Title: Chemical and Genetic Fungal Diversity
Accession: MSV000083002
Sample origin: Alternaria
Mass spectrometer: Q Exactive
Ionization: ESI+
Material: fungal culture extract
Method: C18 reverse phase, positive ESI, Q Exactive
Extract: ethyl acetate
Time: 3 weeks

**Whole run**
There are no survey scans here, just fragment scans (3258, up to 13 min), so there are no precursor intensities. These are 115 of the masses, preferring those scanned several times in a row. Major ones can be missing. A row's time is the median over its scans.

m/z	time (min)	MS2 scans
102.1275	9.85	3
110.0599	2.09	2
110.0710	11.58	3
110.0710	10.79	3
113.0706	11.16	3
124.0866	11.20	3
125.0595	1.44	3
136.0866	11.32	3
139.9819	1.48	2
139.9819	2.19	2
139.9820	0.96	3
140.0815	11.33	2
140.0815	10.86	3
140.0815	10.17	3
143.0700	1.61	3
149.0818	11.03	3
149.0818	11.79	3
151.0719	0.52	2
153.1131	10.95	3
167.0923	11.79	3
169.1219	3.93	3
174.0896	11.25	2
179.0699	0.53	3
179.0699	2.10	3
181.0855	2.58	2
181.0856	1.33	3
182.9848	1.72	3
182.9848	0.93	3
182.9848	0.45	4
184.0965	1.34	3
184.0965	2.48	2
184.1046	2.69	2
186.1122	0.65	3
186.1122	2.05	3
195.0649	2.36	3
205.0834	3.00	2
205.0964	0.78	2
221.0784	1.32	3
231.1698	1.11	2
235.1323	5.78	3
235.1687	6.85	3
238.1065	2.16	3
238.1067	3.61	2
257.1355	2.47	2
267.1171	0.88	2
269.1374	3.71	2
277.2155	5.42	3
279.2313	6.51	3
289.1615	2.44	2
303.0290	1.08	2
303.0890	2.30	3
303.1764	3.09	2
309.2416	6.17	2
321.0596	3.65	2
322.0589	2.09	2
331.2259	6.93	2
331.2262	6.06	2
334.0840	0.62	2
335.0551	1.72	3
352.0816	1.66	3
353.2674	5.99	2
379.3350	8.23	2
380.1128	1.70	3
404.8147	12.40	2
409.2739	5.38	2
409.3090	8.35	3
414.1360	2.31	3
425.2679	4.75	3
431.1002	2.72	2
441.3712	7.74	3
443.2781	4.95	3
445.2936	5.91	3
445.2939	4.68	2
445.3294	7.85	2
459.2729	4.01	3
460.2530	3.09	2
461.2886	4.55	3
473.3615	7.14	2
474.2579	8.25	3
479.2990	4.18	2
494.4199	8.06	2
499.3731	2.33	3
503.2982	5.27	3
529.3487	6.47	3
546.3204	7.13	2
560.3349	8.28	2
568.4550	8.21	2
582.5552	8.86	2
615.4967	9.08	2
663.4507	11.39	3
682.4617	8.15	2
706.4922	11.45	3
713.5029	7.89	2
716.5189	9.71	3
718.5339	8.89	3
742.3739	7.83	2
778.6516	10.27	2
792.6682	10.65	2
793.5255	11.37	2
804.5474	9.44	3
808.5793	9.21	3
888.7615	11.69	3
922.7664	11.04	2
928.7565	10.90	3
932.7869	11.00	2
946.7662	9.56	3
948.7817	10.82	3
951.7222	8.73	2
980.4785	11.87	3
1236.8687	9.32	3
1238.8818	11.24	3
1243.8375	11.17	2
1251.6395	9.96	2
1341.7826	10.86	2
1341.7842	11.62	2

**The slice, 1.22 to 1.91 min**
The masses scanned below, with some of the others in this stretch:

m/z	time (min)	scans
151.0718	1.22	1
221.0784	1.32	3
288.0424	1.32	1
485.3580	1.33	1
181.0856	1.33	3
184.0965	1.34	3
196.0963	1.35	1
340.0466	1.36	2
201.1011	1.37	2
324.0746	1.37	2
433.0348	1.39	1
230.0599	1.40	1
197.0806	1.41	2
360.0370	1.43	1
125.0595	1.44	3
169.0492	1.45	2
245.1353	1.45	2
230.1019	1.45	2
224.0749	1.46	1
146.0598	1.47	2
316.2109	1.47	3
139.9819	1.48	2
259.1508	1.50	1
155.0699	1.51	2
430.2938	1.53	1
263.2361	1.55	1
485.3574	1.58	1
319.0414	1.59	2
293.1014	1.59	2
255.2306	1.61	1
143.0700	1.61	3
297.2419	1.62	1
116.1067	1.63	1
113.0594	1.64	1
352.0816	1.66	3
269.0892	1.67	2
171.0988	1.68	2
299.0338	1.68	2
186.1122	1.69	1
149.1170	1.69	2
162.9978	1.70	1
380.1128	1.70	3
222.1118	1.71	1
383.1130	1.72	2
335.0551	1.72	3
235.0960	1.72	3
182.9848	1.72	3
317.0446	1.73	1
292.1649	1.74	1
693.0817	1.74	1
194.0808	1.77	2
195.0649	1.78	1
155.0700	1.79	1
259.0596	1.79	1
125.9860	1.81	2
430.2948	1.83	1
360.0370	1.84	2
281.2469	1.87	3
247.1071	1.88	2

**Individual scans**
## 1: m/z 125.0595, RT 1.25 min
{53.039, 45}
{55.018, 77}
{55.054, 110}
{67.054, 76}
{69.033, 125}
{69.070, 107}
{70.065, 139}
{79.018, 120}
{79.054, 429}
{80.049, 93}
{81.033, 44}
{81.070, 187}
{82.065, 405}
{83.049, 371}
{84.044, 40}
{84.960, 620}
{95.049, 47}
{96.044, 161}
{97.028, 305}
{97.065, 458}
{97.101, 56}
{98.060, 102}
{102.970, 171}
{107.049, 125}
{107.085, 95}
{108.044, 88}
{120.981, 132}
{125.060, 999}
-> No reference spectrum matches. No confident formula. Mass differences fit CO to 97.065, C2H4 to 97.028, C2H2O to 83.049, CH2O2 to 79.054. By mass alone: 107.049 C7H7O+, 97.065 C6H9O+, 97.028 C5H5O2+, 96.044 C5H6NO+, 95.049 C6H7O+, 84.044 C4H6NO+, 83.049 C5H7O+, 81.070 C6H9+, 81.033 C5H5O+, 80.049 C5H6N+, 79.054 C6H7+, 79.018 C5H3O+, 69.070 C5H9+, 69.033 C4H5O+, 67.054 C5H7+, 55.054 C4H7+, 55.018 C3H3O+, 53.039 C4H5+.

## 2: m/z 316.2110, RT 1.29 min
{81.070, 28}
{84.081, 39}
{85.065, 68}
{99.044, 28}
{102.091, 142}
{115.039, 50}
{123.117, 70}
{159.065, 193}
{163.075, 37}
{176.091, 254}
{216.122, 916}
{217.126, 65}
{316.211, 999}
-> Tentatively COC(=O)CCC(=O)OCCN1C(C)(C)CC(O)CC1(C)C (C16H29NO5, [M+H]+).
Fragment ions:
  m/z 316.211 C16H30NO5+ precursor
  m/z 216.122 C10H18NO4+
  m/z 176.091 C7H14NO4+
  m/z 163.075 C10H11O2+
  m/z 159.065 C7H11O4+
  m/z 123.117 C9H15+
  m/z 115.039 C5H7O3+
  m/z 102.091 C5H12NO+
  m/z 85.065 C5H9O+
  m/z 84.081 C5H10N+
Possible structures for C16H29NO5 [M+H]+ (probability):
  65% COC(=O)CCC(=O)OCCN1C(C)(C)CC(O)CC1(C)C
  6% C=C(CC(=O)OC)OOCCN1C(C)(C)CC(O)CC1(C)C
  3% COC(=O)CCC(=O)OCCN1C(C)(C)CCC(O)C1(C)C
  26% other

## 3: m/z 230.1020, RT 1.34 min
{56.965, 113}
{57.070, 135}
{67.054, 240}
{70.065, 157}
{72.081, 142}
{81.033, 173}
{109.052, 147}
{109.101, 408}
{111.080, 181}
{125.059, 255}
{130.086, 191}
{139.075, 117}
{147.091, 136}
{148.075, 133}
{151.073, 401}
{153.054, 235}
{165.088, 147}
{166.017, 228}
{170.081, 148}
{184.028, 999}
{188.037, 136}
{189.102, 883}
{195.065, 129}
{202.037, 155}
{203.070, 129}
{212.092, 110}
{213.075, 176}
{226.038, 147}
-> Ion formula C10H16NO5+; adduct and structure open. A better scan would help confirm this.

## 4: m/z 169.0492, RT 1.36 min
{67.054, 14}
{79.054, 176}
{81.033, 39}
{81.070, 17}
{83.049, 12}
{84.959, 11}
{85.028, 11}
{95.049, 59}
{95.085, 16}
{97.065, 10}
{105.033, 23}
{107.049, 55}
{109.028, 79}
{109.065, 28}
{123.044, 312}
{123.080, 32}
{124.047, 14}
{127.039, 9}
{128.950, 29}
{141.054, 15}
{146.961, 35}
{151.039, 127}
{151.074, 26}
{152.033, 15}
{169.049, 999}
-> Ion formula C8H9O4+; adduct and structure open.
Fragment ions:
  m/z 169.049 C8H9O4+ precursor
  m/z 151.039 C8H7O3+
  m/z 141.054 C7H9O3+
  m/z 123.044 C7H7O2+
  m/z 109.028 C6H5O2+
  m/z 107.049 C7H7O+
  m/z 105.033 C7H5O+
  m/z 95.049 C6H7O+
  m/z 81.070 C6H9+
  m/z 81.033 C5H5O+
  m/z 79.054 C6H7+
  m/z 67.054 C5H7+

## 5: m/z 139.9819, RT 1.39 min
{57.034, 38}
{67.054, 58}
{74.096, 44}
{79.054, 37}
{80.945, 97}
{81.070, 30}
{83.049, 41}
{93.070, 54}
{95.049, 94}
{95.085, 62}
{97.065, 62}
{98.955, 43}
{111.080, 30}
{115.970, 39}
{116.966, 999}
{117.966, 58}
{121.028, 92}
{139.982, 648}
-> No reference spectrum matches. No confident formula.

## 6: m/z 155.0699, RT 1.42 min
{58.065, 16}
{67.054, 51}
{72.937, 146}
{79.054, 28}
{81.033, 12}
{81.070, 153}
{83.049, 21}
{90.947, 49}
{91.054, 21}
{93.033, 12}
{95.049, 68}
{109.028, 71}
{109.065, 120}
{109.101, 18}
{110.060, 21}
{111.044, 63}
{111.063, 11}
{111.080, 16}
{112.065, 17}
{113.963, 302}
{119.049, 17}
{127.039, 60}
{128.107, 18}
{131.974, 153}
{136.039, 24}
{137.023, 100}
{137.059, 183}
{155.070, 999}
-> C8H11O3+; most likely C8H10O3 as [M+H]+. No structure assigned.
Fragment ions:
  m/z 155.070 C8H11O3+ precursor
  m/z 137.059 C8H9O2+
  m/z 127.039 C6H7O3+
  m/z 119.049 C8H7O+
  m/z 111.080 C7H11O+
  m/z 111.044 C6H7O2+
  m/z 109.065 C7H9O+
  m/z 109.028 C6H5O2+
  m/z 95.049 C6H7O+
  m/z 93.033 C6H5O+
  m/z 91.054 C7H7+
  m/z 83.049 C5H7O+
  m/z 81.070 C6H9+
  m/z 81.033 C5H5O+
  m/z 79.054 C6H7+
  m/z 67.054 C5H7+

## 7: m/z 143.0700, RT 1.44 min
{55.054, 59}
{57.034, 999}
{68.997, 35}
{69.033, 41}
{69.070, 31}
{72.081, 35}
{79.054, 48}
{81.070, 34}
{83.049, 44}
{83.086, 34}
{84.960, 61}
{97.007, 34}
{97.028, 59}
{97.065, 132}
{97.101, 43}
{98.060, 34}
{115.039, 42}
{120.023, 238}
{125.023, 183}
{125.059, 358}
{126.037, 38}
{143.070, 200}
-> Ion formula C7H11O3+; adduct and structure open.
Fragment ions:
  m/z 143.070 C7H11O3+ precursor
  m/z 125.059 C7H9O2+
  m/z 115.039 C5H7O3+
  m/z 97.065 C6H9O+
  m/z 97.028 C5H5O2+
  m/z 83.049 C5H7O+
  m/z 79.054 C6H7+
  m/z 69.033 C4H5O+
  m/z 57.034 C3H5O+
  m/z 55.054 C4H7+

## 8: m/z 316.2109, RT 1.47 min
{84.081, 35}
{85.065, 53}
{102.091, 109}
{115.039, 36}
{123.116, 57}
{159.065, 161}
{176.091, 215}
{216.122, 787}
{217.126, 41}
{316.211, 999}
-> Tentatively COC(=O)CCC(=O)OCCN1C(C)(C)CC(O)CC1(C)C (C16H29NO5, [M+H]+).
Fragment ions:
  m/z 316.211 C16H30NO5+ precursor
  m/z 216.122 C10H18NO4+
  m/z 176.091 C7H14NO4+
  m/z 159.065 C7H11O4+
  m/z 123.116 C9H15+
  m/z 115.039 C5H7O3+
  m/z 102.091 C5H12NO+
  m/z 85.065 C5H9O+
  m/z 84.081 C5H10N+
Possible structures for C16H29NO5 [M+H]+ (probability):
  66% COC(=O)CCC(=O)OCCN1C(C)(C)CC(O)CC1(C)C
  6% C=C(CC(=O)OC)OOCCN1C(C)(C)CC(O)CC1(C)C
  3% COC(=O)CCC(=O)OCCN1C(C)(C)CCC(O)C1(C)C
  25% other

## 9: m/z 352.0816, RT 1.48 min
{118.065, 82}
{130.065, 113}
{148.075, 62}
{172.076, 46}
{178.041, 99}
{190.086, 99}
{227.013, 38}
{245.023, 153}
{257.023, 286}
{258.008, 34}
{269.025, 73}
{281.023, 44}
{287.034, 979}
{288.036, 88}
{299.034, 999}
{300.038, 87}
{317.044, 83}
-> Tentatively CC(=O)Nc1ccc(C(O)C(CO)NC(=O)C(Cl)Cl)cc1 (C13H16Cl2N2O4, [M+NH4]+). Likely class: Benzene and substituted derivatives.
Fragment ions:
  m/z 317.044 C13H15Cl2N2O3+
  m/z 299.034 C13H13Cl2N2O2+
  m/z 287.034 C12H13Cl2N2O2+
  m/z 281.023 C13H11Cl2N2O+
  m/z 257.023 C11H11Cl2N2O+
  m/z 245.023 C10H11Cl2N2O+
  m/z 190.086 C11H12NO2+
  m/z 178.041 C10H9ClN+
  m/z 172.076 C11H10NO+
  m/z 148.075 C9H10NO+
  m/z 130.065 C9H8N+
  m/z 118.065 C8H8N+
Possible structures for C13H16Cl2N2O4 [M+NH4]+ (probability):
  67% CC(=O)Nc1ccc(C(O)C(CO)NC(=O)C(Cl)Cl)cc1
  3% CC(=O)Nc1cccc(C(O)C(CO)NC(=O)C(Cl)Cl)c1 (in silico)
  30% other

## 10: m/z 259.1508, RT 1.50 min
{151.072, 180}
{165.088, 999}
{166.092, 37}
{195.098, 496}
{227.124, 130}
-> C9H19N6O3+; most likely C9H18N6O3 as [M+H]+. No structure assigned.
Fragment ions:
  m/z 227.124 C8H15N6O2+
  m/z 195.098 C7H11N6O+
  m/z 165.088 C6H9N6+
Possible structures for C9H18N6O3 [M+H]+ (probability):
  45% COCNc1nc(NCOC)nc(NCOC)n1
  24% COCNc1nc(N)nc(N(COC)COC)n1
  31% other

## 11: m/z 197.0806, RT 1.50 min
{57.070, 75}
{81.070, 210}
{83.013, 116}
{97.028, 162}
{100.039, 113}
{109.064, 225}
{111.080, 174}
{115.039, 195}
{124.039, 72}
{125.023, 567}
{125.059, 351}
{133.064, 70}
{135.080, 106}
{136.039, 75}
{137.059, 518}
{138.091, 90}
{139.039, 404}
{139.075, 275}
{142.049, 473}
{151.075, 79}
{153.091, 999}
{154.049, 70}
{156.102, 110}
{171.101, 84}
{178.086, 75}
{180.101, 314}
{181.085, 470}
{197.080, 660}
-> Ion formula C10H13O4+; adduct and structure open.
Fragment ions:
  m/z 197.080 C10H13O4+ precursor
  m/z 153.091 C9H13O2+
  m/z 151.075 C9H11O2+
  m/z 139.075 C8H11O2+
  m/z 139.039 C7H7O3+
  m/z 137.059 C8H9O2+
  m/z 135.080 C9H11O+
  m/z 133.064 C9H9O+
  m/z 125.059 C7H9O2+
  m/z 125.023 C6H5O3+
  m/z 115.039 C5H7O3+
  m/z 111.080 C7H11O+
  m/z 109.064 C7H9O+
  m/z 97.028 C5H5O2+
  m/z 83.013 C4H3O2+
  m/z 81.070 C6H9+
  m/z 57.070 C4H9+

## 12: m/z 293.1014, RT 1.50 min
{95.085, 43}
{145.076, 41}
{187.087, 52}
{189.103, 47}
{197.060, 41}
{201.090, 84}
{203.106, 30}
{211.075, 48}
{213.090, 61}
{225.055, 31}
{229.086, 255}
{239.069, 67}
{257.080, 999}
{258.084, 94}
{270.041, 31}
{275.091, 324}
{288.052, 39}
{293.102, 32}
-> Level 3: C15H16O6 | [M+H]+ | Altenuene or isomer | COc1cc(O)c2c(c1)C1=CC(O)C(O)CC1(C)OC2=O.
Fragment ions:
  m/z 293.102 C15H17O6+ precursor
  m/z 275.091 C15H15O5+
  m/z 257.080 C15H13O4+
  m/z 239.069 C15H11O3+
  m/z 229.086 C14H13O3+
  m/z 225.055 C14H9O3+
  m/z 213.090 C14H13O2+
  m/z 211.075 C14H11O2+
  m/z 203.106 C13H15O2+
  m/z 201.090 C13H13O2+
  m/z 197.060 C13H9O2+

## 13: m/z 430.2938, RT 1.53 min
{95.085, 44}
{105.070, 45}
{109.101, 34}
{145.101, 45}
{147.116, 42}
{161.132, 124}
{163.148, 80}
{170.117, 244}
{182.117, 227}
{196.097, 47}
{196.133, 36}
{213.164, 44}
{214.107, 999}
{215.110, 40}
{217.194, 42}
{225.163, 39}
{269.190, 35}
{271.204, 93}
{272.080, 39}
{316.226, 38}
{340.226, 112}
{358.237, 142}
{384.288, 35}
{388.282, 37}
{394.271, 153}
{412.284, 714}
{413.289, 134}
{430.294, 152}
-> [M+H]+ of C26H39NO4; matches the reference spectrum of CCC(C)c1c(O)c(C(=O)C2C3C(C)CC(C)CC3C=CC2C2(C)OC2C)c(O)n1C.
Fragment ions:
  m/z 430.294 C26H40NO4+ precursor
  m/z 412.284 C26H38NO3+
  m/z 384.288 C25H38NO2+
  m/z 358.237 C22H32NO3+ from *C1C=CC2CC(C)CC(C)C2C1C(=O)c1c(O)c(C(C)CC)n(C)c1O
  m/z 340.226 C22H30NO2+
  m/z 316.226 C20H30NO2+
  m/z 225.163 C17H21+
  m/z 217.194 C16H25+
  m/z 214.107 C10H16NO4+
  m/z 213.164 C16H21+
  m/z 196.133 C11H18NO2+
  m/z 196.097 C10H14NO3+ from *C(=O)c1c(O)c(C(C)CC)n(C)c1O
  m/z 182.117 C10H16NO2+
  m/z 170.117 C9H16NO2+ from *c1c(O)c(C(C)CC)n(C)c1O
  m/z 163.148 C12H19+
  m/z 161.132 C12H17+
  m/z 147.116 C11H15+
  m/z 145.101 C11H13+
  m/z 109.101 C8H13+
  m/z 105.070 C8H9+
  m/z 95.085 C7H11+

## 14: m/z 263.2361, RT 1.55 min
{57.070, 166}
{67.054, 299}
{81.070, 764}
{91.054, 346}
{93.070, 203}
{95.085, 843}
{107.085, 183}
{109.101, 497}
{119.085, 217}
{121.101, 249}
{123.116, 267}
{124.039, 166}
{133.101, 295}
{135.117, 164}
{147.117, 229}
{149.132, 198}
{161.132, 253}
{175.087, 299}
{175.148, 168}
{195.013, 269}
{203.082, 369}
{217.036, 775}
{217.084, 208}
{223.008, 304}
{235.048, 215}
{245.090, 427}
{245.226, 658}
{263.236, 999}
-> Ion formula C18H31O+; adduct and structure open.
Fragment ions:
  m/z 263.236 C18H31O+ precursor
  m/z 245.226 C18H29+
  m/z 175.148 C13H19+
  m/z 161.132 C12H17+
  m/z 149.132 C11H17+
  m/z 147.117 C11H15+
  m/z 135.117 C10H15+
  m/z 133.101 C10H13+
  m/z 123.116 C9H15+
  m/z 121.101 C9H13+
  m/z 119.085 C9H11+
  m/z 109.101 C8H13+
  m/z 107.085 C8H11+
  m/z 95.085 C7H11+
  m/z 93.070 C7H9+
  m/z 91.054 C7H7+
  m/z 81.070 C6H9+
  m/z 67.054 C5H7+
  m/z 57.070 C4H9+

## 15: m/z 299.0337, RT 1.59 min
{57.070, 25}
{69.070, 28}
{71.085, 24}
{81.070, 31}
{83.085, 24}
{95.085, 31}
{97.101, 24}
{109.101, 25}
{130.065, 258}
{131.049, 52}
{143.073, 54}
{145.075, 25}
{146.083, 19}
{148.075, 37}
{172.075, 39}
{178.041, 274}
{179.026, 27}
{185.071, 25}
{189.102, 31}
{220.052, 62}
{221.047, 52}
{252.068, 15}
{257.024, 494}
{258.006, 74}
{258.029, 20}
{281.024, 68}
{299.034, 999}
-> Elutes with scan 9, and together they fit one molecule, C13H16Cl2N2O4, as [M+NH4]+ there and [M+H-2H2O]+ here. So this ion is probably C13H13Cl2N2O2+.
Fragment ions:
  m/z 299.034 C13H13Cl2N2O2+ precursor
  m/z 281.024 C13H11Cl2N2O+
  m/z 257.024 C11H11Cl2N2O+
  m/z 221.047 C11H10ClN2O+
  m/z 220.052 C12H11ClNO+
  m/z 189.102 C11H13N2O+
  m/z 185.071 C11H9N2O+
  m/z 179.026 C10H8ClO+
  m/z 178.041 C10H9ClN+
  m/z 172.075 C11H10NO+
  m/z 148.075 C9H10NO+
  m/z 145.075 C9H9N2+
  m/z 143.073 C10H9N+•
  m/z 131.049 C9H7O+
  m/z 130.065 C9H8N+
  m/z 95.085 C7H11+
  m/z 83.085 C6H11+
  m/z 81.070 C6H9+
  m/z 71.085 C5H11+
  m/z 69.070 C5H9+
  m/z 57.070 C4H9+

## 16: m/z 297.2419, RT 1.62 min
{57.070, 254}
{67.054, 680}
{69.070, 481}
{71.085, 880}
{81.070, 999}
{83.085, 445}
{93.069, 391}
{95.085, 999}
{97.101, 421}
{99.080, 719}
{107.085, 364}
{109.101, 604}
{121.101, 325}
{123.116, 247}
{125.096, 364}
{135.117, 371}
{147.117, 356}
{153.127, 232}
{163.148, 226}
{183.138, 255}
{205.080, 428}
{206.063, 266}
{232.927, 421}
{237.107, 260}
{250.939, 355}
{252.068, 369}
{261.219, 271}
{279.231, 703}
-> Ion formula C18H33O3+; adduct and structure open.
Fragment ions:
  m/z 279.231 C18H31O2+
  m/z 183.138 C11H19O2+
  m/z 163.148 C12H19+
  m/z 153.127 C10H17O+
  m/z 147.117 C11H15+
  m/z 135.117 C10H15+
  m/z 125.096 C8H13O+
  m/z 123.116 C9H15+
  m/z 121.101 C9H13+
  m/z 109.101 C8H13+
  m/z 107.085 C8H11+
  m/z 99.080 C6H11O+
  m/z 97.101 C7H13+
  m/z 95.085 C7H11+
  m/z 93.069 C7H9+
  m/z 83.085 C6H11+
  m/z 81.070 C6H9+
  m/z 71.085 C5H11+
  m/z 69.070 C5H9+
  m/z 67.054 C5H7+
  m/z 57.070 C4H9+

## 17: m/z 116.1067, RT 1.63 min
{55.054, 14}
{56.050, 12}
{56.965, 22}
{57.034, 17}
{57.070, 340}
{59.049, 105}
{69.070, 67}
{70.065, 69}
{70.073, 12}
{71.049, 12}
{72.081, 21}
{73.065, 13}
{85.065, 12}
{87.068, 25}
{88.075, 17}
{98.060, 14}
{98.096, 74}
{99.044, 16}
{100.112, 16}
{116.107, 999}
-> Ion formula C6H14NO+; adduct and structure open.
Fragment ions:
  m/z 116.107 C6H14NO+ precursor
  m/z 98.096 C6H12N+
  m/z 88.075 C4H10NO+
  m/z 72.081 C4H10N+
  m/z 70.065 C4H8N+
  m/z 69.070 C5H9+
  m/z 59.049 C3H7O+
  m/z 57.070 C4H9+
  m/z 57.034 C3H5O+
  m/z 55.054 C4H7+

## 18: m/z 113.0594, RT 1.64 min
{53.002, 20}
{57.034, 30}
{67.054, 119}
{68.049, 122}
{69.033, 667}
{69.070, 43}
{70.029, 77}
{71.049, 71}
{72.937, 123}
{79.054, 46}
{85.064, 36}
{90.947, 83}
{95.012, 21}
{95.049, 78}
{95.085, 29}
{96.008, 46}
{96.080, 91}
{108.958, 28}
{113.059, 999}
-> Ion formula C6H9O2+; adduct and structure open.
Fragment ions:
  m/z 113.059 C6H9O2+ precursor
  m/z 95.049 C6H7O+
  m/z 85.064 C5H9O+
  m/z 71.049 C4H7O+
  m/z 69.070 C5H9+
  m/z 69.033 C4H5O+
  m/z 67.054 C5H7+
  m/z 57.034 C3H5O+
Possible structures for C6H10O3 [M+H-H2O]+ (probability):
  14% (Hydroxyethyl)methacrylate, C=C(C)C(=O)OCCO
  86% other

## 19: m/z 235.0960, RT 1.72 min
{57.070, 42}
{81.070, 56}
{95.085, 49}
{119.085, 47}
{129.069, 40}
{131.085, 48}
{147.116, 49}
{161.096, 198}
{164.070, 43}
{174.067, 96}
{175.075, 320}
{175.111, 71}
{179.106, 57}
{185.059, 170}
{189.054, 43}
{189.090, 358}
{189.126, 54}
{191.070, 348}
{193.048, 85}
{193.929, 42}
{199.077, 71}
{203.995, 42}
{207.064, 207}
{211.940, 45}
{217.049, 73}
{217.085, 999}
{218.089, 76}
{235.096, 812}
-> C13H15O4+; most likely C13H14O4 as [M+H]+. No structure assigned.
Fragment ions:
  m/z 235.096 C13H15O4+ precursor
  m/z 217.085 C13H13O3+
  m/z 207.064 C11H11O4+
  m/z 193.048 C10H9O4+
  m/z 191.070 C11H11O3+
  m/z 189.090 C12H13O2+
  m/z 189.054 C11H9O3+
  m/z 185.059 C12H9O2+
  m/z 179.106 C11H15O2+
  m/z 175.075 C11H11O2+
  m/z 161.096 C11H13O+
  m/z 147.116 C11H15+
  m/z 131.085 C10H11+
  m/z 129.069 C10H9+
  m/z 119.085 C9H11+
  m/z 95.085 C7H11+
  m/z 81.070 C6H9+
  m/z 57.070 C4H9+

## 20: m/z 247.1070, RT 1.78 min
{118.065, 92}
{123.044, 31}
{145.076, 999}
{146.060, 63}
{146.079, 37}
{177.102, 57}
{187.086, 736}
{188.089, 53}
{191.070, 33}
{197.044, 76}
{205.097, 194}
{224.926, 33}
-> C13H15N2O3+; most likely C13H14N2O3 as [M+H]+. No structure assigned.
Fragment ions:
  m/z 205.097 C11H13N2O2+
  m/z 187.086 C11H11N2O+
  m/z 177.102 C10H13N2O+
  m/z 146.060 C9H8NO+
  m/z 145.076 C9H9N2+
  m/z 118.065 C8H8N+

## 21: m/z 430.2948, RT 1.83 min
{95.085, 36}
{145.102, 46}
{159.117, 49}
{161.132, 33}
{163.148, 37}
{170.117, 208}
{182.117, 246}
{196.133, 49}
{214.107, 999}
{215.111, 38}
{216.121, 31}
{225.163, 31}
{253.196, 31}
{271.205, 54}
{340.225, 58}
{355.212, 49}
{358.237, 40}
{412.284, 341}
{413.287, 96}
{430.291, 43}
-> C26H39NO4, [M+H]+: CCC(C)c1c(O)c(C(=O)C2C3C(C)CC(C)CC3C=CC2C2(C)OC2C)c(O)n1C or an isomer (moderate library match).
Fragment ions:
  m/z 430.291 C26H40NO4+ precursor
  m/z 412.284 C26H38NO3+
  m/z 358.237 C22H32NO3+
  m/z 340.225 C22H30NO2+
  m/z 225.163 C17H21+
  m/z 214.107 C10H16NO4+
  m/z 196.133 C11H18NO2+
  m/z 182.117 C10H16NO2+
  m/z 170.117 C9H16NO2+
  m/z 163.148 C12H19+
  m/z 161.132 C12H17+
  m/z 159.117 C12H15+
  m/z 145.102 C11H13+
  m/z 95.085 C7H11+

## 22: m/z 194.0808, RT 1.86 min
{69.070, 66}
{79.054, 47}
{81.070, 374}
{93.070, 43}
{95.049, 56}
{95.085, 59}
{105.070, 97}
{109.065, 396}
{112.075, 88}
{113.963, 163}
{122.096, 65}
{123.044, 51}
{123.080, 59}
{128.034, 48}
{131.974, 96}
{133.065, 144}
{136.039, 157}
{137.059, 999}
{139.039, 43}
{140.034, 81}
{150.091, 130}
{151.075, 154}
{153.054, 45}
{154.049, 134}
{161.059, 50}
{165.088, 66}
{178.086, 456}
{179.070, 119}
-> Ion formula C10H12NO3+; adduct and structure open.
Fragment ions:
  m/z 154.049 C7H8NO3+
  m/z 153.054 C8H9O3+
  m/z 151.075 C9H11O2+
  m/z 150.091 C9H12NO+
  m/z 140.034 C6H6NO3+
  m/z 139.039 C7H7O3+
  m/z 137.059 C8H9O2+
  m/z 136.039 C7H6NO2+
  m/z 133.065 C9H9O+
  m/z 128.034 C5H6NO3+
  m/z 123.080 C8H11O+
  m/z 123.044 C7H7O2+
  m/z 122.096 C8H12N+
  m/z 112.075 C6H10NO+
  m/z 109.065 C7H9O+
  m/z 105.070 C8H9+
  m/z 95.085 C7H11+
  m/z 95.049 C6H7O+
  m/z 93.070 C7H9+
  m/z 81.070 C6H9+
  m/z 79.054 C6H7+
  m/z 69.070 C5H9+

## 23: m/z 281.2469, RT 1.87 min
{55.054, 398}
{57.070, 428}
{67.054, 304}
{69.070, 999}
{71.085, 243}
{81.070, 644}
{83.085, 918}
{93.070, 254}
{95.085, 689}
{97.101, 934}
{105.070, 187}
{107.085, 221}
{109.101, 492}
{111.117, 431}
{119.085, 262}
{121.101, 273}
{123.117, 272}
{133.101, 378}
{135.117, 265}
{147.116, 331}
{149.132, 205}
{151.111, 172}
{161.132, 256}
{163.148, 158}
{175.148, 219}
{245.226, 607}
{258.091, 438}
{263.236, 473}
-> Ion formula C18H33O2+; adduct and structure open.
Fragment ions:
  m/z 263.236 C18H31O+
  m/z 245.226 C18H29+
  m/z 163.148 C12H19+
  m/z 151.111 C10H15O+
  m/z 149.132 C11H17+
  m/z 147.116 C11H15+
  m/z 135.117 C10H15+
  m/z 133.101 C10H13+
  m/z 123.117 C9H15+
  m/z 121.101 C9H13+
  m/z 119.085 C9H11+
  m/z 111.117 C8H15+
  m/z 109.101 C8H13+
  m/z 107.085 C8H11+
  m/z 105.070 C8H9+
  m/z 97.101 C7H13+
  m/z 95.085 C7H11+
  m/z 93.070 C7H9+
  m/z 83.085 C6H11+
  m/z 81.070 C6H9+
  m/z 71.085 C5H11+
  m/z 69.070 C5H9+
  m/z 67.054 C5H7+
  m/z 57.070 C4H9+
  m/z 55.054 C4H7+

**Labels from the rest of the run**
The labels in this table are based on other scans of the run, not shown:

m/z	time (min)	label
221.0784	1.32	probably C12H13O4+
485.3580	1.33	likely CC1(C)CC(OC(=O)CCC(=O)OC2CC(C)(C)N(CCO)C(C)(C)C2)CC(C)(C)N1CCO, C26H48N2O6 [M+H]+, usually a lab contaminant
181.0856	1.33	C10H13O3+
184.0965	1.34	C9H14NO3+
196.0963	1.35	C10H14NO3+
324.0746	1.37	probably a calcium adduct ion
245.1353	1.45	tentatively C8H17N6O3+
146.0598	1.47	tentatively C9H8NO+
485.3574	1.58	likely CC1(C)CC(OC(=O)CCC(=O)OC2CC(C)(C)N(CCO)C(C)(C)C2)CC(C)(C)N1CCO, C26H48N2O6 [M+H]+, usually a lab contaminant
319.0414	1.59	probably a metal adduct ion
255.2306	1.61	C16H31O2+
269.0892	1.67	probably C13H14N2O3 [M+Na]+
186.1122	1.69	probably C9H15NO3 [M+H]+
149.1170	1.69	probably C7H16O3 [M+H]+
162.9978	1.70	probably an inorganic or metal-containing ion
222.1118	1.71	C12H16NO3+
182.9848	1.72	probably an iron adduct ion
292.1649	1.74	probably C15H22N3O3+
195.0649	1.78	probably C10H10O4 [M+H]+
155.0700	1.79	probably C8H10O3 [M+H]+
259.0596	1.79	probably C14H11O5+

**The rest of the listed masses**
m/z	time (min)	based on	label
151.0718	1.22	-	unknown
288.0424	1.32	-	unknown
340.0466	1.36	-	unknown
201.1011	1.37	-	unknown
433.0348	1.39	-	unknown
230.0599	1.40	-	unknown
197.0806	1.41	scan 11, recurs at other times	C10H13O4+ (perhaps background, or a peak's tail)
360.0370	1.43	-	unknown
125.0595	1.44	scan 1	unknown
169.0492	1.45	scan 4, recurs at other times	C8H9O4+ (perhaps background, or a peak's tail)
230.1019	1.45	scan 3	probably C10H16NO5+
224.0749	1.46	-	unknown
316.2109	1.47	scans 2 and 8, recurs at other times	tentatively COC(=O)CCC(=O)OCCN1C(C)(C)CC(O)CC1(C)C, C16H29NO5 [M+H]+, usually a lab contaminant (perhaps background, or a peak's tail)
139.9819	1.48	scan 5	unknown
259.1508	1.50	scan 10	probably C9H18N6O3 [M+H]+
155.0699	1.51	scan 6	probably C8H10O3 [M+H]+
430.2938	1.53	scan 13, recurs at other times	putatively CCC(C)c1c(O)c(C(=O)C2C3C(C)CC(C)CC3C=CC2C2(C)OC2C)c(O)n1C, C26H39NO4 [M+H]+ (perhaps background, or a peak's tail)
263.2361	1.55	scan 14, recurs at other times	C18H31O+ (perhaps background, or a peak's tail)
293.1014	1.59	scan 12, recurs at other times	tentatively Altenuene or an isomer, C15H16O6 [M+H]+ (perhaps background, or a peak's tail)
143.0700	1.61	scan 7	C7H11O3+
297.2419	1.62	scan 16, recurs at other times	C18H33O3+ (perhaps background, or a peak's tail)
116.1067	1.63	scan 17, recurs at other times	C6H14NO+ (perhaps background, or a peak's tail)
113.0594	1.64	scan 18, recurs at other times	C6H9O2+ (perhaps background, or a peak's tail)
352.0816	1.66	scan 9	tentatively CC(=O)Nc1ccc(C(O)C(CO)NC(=O)C(Cl)Cl)cc1, C13H16Cl2N2O4 [M+NH4]+
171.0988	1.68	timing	probably [M+Na]+ of the molecule that gives 149.1170 (C7H16O3)
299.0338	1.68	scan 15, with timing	probably [M+H-2H2O]+ of the molecule that gives 352.0816 (tentatively CC(=O)Nc1ccc(C(O)C(CO)NC(=O)C(Cl)Cl)cc1)
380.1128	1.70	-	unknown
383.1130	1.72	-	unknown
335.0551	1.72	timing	probably [M+H]+ of the molecule that gives 352.0816 (tentatively CC(=O)Nc1ccc(C(O)C(CO)NC(=O)C(Cl)Cl)cc1)
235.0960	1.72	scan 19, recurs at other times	probably C13H14O4 [M+H]+ (perhaps background, or a peak's tail)
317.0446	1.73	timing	probably [M+H-H2O]+ of the molecule that gives 352.0816 (tentatively CC(=O)Nc1ccc(C(O)C(CO)NC(=O)C(Cl)Cl)cc1)
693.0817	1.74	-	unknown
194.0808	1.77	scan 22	C10H12NO3+
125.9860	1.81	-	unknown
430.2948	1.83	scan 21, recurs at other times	tentatively CCC(C)c1c(O)c(C(=O)C2C3C(C)CC(C)CC3C=CC2C2(C)OC2C)c(O)n1C or an isomer, C26H39NO4 [M+H]+ (perhaps background, or a peak's tail)
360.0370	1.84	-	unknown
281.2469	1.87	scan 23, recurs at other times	C18H33O2+ (perhaps background, or a peak's tail)
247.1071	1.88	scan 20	probably C13H14N2O3 [M+H]+

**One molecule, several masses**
- At 1.66 min, 4 masses probably come from one molecule, tentatively CC(=O)Nc1ccc(C(O)C(CO)NC(=O)C(Cl)Cl)cc1 (C13H16Cl2N2O4): 352.0816 [M+NH4]+, 335.0551 [M+H]+, 317.0446 [M+H-H2O]+ and 299.0338 [M+H-2H2O]+.
- At 1.69 min, 2 masses probably come from one molecule, C7H16O3: 149.1170 [M+H]+ and 171.0988 [M+Na]+.